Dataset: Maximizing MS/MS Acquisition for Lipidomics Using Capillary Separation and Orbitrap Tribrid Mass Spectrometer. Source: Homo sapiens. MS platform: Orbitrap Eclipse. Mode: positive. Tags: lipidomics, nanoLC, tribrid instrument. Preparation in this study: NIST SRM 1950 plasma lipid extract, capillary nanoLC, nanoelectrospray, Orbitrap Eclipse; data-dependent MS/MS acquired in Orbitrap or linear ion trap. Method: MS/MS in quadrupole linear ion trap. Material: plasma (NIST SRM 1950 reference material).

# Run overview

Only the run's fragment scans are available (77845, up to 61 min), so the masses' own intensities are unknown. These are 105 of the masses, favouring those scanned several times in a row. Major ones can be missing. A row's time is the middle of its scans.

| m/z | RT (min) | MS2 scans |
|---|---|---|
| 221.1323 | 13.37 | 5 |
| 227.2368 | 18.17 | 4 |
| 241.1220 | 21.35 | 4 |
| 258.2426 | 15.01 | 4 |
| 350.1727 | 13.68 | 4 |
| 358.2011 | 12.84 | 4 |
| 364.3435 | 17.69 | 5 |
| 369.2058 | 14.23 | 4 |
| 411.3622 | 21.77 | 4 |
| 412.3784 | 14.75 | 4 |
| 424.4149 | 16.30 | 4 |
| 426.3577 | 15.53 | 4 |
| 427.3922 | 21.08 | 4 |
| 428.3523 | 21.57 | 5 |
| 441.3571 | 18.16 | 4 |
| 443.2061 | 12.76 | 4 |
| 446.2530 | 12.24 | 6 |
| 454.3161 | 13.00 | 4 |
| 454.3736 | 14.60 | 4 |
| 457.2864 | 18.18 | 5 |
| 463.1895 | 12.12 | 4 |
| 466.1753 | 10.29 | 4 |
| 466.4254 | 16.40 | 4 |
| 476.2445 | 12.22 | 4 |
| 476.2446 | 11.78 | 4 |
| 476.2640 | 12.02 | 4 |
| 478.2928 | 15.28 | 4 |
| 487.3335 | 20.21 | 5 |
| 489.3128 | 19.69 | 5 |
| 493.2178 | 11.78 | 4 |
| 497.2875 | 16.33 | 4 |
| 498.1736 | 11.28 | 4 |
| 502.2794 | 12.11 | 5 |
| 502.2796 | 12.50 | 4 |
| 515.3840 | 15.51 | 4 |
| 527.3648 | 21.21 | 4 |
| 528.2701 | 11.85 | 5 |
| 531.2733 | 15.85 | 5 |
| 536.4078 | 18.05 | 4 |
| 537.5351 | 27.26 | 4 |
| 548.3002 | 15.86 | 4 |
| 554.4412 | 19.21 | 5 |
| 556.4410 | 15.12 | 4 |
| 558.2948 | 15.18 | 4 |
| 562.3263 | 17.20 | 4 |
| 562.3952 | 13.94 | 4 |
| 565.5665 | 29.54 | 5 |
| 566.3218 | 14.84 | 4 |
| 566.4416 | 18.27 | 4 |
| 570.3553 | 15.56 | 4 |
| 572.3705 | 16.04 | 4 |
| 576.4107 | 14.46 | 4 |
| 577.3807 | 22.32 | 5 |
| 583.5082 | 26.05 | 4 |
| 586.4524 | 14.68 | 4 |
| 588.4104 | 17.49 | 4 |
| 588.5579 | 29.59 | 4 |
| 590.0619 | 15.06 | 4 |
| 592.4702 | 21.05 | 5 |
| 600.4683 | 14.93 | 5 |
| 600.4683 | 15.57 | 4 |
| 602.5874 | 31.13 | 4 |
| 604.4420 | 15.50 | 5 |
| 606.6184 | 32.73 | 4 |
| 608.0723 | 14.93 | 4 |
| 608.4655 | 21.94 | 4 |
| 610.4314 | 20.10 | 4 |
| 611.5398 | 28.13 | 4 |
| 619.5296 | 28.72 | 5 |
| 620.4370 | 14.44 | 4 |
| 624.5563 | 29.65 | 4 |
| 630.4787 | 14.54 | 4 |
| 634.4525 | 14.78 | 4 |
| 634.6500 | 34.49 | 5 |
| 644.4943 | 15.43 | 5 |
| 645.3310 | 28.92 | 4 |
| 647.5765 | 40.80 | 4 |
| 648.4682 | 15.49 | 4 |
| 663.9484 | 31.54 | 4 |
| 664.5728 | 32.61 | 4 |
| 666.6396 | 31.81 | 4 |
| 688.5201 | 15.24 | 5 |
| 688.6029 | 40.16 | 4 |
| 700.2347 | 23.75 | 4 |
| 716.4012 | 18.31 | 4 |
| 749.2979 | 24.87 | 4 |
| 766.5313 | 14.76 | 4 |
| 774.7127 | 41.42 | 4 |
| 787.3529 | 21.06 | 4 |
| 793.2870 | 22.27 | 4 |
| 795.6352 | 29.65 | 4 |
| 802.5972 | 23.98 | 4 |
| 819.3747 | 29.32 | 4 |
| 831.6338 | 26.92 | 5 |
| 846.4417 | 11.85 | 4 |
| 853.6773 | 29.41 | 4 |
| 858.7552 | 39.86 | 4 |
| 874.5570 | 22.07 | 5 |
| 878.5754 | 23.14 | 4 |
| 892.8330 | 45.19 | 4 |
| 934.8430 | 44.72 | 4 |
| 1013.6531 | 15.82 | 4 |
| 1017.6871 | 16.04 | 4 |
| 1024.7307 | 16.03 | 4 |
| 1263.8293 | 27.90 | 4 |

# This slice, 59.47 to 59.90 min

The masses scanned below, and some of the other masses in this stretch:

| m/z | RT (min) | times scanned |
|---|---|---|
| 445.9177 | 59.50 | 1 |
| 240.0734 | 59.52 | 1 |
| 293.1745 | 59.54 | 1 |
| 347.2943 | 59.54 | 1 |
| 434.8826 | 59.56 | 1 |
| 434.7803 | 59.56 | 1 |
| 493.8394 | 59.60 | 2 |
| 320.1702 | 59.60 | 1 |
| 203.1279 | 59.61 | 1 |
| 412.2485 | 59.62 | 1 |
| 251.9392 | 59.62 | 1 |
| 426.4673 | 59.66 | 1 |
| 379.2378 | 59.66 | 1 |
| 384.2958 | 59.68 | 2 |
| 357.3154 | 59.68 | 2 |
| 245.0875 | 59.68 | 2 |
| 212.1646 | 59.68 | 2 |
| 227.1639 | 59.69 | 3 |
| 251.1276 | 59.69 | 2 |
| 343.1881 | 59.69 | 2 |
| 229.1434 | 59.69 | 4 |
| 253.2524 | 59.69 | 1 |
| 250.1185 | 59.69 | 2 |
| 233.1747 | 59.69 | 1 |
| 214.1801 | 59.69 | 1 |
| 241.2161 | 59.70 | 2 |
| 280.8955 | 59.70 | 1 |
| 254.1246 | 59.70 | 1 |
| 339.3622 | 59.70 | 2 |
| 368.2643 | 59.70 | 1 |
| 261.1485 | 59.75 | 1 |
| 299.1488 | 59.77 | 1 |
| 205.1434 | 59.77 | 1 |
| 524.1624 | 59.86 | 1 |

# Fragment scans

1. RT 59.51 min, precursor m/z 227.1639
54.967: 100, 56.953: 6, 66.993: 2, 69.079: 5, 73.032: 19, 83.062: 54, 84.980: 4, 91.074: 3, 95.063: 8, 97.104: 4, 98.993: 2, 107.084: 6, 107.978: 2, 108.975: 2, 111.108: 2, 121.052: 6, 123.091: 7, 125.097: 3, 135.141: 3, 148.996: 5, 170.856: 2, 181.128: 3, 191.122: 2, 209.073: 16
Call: Ion formula C13H23O3+; adduct and structure open. This scan alone may not settle the call. Some main peaks are unassigned, so the spectrum may be mixed.

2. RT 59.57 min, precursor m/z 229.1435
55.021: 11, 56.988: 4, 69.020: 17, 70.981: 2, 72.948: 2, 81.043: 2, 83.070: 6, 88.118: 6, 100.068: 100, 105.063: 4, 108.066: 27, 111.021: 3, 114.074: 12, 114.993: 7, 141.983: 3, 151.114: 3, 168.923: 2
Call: Ion formula probably C12H21O4+. This ion alone may not settle the call. Some main peaks are unassigned, so the spectrum may be mixed.

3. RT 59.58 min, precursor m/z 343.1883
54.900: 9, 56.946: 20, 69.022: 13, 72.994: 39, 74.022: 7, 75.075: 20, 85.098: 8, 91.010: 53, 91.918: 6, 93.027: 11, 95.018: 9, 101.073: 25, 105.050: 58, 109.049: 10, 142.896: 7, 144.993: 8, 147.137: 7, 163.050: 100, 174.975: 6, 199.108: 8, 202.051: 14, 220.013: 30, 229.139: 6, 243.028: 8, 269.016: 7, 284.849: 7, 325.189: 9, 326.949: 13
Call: No annotation.

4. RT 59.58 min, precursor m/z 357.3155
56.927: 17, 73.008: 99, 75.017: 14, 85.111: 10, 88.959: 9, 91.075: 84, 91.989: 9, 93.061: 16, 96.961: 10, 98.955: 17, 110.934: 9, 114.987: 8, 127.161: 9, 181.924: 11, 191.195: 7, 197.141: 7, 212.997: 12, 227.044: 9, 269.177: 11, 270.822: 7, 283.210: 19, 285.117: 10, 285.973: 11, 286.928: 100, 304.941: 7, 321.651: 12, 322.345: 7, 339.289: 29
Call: Unknown.

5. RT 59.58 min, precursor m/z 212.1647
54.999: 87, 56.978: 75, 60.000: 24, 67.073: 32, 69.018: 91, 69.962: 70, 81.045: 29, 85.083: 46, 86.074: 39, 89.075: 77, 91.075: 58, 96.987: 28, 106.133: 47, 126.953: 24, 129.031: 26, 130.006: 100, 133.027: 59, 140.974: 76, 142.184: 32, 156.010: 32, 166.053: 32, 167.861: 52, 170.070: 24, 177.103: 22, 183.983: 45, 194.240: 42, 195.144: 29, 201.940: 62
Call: Ion formula probably C12H22NO2+.

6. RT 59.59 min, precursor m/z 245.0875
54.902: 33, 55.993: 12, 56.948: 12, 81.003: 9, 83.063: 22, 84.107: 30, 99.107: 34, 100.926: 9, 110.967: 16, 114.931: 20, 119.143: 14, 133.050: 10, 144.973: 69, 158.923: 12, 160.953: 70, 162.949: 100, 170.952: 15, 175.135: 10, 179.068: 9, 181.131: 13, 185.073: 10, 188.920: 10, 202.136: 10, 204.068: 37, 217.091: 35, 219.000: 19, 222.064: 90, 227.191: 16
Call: Mass differences fit CO to 217.091.

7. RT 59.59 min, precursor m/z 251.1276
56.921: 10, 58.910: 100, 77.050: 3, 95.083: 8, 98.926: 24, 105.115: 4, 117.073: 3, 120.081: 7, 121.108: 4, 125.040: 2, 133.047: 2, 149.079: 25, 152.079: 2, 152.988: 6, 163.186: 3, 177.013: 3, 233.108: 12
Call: Ion formula C14H19O4+; adduct and structure open. This scan alone may not settle the call. Some main peaks are unassigned, so the spectrum may be mixed.

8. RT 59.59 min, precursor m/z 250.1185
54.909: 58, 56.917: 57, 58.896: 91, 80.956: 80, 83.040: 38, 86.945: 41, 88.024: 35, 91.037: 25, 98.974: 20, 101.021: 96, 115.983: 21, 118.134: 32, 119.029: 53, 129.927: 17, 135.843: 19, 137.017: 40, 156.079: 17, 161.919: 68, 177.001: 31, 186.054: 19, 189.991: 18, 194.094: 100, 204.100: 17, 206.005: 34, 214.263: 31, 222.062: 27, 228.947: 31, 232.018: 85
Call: Ion formula probably C12H16N3O3+. Some main peaks are unassigned, so the spectrum may be mixed.

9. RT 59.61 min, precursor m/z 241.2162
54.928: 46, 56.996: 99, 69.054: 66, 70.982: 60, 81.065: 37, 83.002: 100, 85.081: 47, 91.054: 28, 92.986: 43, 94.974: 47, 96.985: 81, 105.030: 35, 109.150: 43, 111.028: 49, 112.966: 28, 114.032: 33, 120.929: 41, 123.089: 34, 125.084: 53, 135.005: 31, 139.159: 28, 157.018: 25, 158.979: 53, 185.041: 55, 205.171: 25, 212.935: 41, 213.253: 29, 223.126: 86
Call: Ion formula probably C15H29O2+. Some main peaks are unassigned, so the spectrum may be mixed.

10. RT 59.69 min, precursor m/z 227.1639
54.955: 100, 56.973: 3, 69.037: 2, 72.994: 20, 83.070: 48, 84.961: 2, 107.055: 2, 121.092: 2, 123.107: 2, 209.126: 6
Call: Ion formula C13H23O3+; adduct and structure open. This scan alone may not settle the call. Some main peaks are unassigned, so the spectrum may be mixed.

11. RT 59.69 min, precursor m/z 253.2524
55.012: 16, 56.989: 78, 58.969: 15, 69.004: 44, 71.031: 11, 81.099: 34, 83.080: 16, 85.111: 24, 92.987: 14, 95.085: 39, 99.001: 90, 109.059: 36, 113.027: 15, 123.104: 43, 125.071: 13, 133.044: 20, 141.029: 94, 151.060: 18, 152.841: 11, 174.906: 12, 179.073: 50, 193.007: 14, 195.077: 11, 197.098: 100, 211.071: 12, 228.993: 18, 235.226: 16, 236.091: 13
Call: No annotation.

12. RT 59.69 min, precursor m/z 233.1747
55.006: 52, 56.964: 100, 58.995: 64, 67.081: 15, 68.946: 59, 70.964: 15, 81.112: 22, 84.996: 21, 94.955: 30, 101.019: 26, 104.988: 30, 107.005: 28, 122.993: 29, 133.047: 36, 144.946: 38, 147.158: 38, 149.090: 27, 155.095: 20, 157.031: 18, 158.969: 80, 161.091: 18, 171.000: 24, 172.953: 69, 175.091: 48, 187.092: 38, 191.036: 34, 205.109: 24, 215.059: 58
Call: Ion formula probably C12H25O4+. This scan alone may not settle the call. Some main peaks are unassigned, so the spectrum may be mixed.

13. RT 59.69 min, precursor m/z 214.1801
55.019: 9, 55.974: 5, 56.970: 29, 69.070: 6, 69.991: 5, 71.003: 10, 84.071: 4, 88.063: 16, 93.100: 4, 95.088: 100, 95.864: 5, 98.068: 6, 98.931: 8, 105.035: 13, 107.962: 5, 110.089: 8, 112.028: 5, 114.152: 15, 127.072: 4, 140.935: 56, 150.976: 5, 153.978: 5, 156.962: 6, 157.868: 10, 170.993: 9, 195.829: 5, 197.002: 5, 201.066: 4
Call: Ion formula probably C12H24NO2+. Some main peaks are unassigned, so the spectrum may be mixed.

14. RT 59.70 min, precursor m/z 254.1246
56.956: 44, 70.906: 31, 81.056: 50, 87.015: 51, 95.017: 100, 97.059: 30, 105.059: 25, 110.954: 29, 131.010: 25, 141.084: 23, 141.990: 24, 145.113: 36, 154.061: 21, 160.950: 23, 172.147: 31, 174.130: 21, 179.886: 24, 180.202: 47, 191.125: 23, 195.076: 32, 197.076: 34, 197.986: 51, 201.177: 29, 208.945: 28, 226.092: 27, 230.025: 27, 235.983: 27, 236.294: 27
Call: Mass differences fit C2H4 to 226.092.

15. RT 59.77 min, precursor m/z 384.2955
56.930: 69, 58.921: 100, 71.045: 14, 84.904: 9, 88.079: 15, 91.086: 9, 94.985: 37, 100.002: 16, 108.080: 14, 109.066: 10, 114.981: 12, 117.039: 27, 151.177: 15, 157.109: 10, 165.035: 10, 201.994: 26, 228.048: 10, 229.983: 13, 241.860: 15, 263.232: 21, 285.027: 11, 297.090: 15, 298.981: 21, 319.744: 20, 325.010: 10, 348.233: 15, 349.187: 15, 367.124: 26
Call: Unassigned.

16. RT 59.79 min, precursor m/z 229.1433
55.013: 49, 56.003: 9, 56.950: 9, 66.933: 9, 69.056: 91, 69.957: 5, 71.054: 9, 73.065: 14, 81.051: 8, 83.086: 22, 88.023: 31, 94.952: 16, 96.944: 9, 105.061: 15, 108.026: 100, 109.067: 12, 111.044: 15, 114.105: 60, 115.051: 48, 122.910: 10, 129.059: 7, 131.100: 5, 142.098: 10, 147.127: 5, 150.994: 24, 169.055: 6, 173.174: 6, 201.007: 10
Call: Ion formula probably C12H21O4+.

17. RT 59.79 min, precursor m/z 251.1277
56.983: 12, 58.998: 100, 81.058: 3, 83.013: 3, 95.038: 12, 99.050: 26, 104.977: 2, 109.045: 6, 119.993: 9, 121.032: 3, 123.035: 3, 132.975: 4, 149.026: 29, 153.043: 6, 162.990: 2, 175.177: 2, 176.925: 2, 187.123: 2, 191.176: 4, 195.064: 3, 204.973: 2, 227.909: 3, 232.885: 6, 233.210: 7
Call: Ion formula C14H19O4+; adduct and structure open. This scan alone may not settle the call. Some main peaks are unassigned, so the spectrum may be mixed.

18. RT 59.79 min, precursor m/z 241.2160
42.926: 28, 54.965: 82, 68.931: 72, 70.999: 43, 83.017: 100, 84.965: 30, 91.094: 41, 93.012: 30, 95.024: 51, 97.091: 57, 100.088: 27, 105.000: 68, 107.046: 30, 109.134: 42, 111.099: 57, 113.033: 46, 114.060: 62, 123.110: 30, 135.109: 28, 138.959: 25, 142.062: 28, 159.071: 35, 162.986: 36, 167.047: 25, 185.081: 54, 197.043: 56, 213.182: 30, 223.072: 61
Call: Ion formula probably C15H29O2+. This scan alone may not settle the call. Some main peaks are unassigned, so the spectrum may be mixed.

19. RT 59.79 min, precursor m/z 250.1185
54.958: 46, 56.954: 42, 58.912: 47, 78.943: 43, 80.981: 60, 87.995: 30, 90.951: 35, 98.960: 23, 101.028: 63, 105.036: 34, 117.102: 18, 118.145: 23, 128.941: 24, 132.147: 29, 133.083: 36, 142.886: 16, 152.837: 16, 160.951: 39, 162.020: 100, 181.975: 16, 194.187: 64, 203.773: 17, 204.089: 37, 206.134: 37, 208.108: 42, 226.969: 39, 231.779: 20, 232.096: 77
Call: Mass differences fit C2H2O to 208.108.

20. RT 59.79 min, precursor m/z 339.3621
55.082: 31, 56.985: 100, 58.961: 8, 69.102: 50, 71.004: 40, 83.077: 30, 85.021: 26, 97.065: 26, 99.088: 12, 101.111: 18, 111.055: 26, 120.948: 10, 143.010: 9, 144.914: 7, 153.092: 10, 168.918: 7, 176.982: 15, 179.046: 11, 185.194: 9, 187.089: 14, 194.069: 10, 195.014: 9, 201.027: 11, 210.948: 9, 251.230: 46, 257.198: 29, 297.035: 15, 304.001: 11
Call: No annotation.

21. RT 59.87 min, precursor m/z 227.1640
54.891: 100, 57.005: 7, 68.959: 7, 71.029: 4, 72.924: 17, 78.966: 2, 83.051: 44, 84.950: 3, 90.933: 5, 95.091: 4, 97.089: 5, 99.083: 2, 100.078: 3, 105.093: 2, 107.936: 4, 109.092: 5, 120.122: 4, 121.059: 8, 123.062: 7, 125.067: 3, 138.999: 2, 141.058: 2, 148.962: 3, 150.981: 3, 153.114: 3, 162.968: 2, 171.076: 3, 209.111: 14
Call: Ion formula C13H23O3+; adduct and structure open. This scan alone may not settle the call. Some main peaks are unassigned, so the spectrum may be mixed.

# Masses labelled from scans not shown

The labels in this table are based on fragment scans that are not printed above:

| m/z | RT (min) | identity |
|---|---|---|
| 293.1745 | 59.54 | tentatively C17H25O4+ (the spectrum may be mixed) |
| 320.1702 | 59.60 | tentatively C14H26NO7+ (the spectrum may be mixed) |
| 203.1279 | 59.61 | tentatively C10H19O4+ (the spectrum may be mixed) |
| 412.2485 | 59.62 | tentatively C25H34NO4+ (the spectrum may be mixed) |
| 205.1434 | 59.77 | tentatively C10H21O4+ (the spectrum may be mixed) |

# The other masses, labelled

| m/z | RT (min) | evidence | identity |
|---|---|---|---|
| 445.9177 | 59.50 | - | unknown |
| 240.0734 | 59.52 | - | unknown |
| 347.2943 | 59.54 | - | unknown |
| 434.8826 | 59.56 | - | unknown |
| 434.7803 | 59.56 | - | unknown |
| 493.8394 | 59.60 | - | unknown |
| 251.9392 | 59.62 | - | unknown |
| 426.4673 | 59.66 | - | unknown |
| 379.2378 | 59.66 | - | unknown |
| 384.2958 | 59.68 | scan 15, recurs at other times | unknown (perhaps background, or a peak's tail) |
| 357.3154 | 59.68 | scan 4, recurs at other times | unknown (perhaps background, or a peak's tail) |
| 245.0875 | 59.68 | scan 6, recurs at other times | unknown (perhaps background, or a peak's tail) |
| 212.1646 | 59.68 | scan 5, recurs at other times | tentatively C12H22NO2+ (perhaps background, or a peak's tail) |
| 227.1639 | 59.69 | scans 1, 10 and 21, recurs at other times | probably C13H23O3+ (the spectrum may be mixed) (perhaps background, or a peak's tail) |
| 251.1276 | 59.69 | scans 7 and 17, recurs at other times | probably C14H19O4+ (the spectrum may be mixed) (perhaps background, or a peak's tail) |
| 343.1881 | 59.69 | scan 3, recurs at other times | unknown (perhaps background, or a peak's tail) |
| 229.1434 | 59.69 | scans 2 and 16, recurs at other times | tentatively C12H21O4+ (the spectrum may be mixed) (perhaps background, or a peak's tail) |
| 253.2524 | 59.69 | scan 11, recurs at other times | unknown (perhaps background, or a peak's tail) |
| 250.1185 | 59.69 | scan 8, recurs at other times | tentatively C12H16N3O3+ (the spectrum may be mixed) (perhaps background, or a peak's tail) |
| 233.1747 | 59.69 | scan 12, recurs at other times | tentatively C12H25O4+ (the spectrum may be mixed) (perhaps background, or a peak's tail) |
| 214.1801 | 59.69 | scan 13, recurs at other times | tentatively C12H24NO2+ (the spectrum may be mixed) (perhaps background, or a peak's tail) |
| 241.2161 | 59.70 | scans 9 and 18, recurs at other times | tentatively C15H29O2+ (the spectrum may be mixed) (perhaps background, or a peak's tail) |
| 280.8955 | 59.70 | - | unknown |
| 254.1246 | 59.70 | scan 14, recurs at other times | unknown (perhaps background, or a peak's tail) |
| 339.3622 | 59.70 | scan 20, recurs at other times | unknown (perhaps background, or a peak's tail) |
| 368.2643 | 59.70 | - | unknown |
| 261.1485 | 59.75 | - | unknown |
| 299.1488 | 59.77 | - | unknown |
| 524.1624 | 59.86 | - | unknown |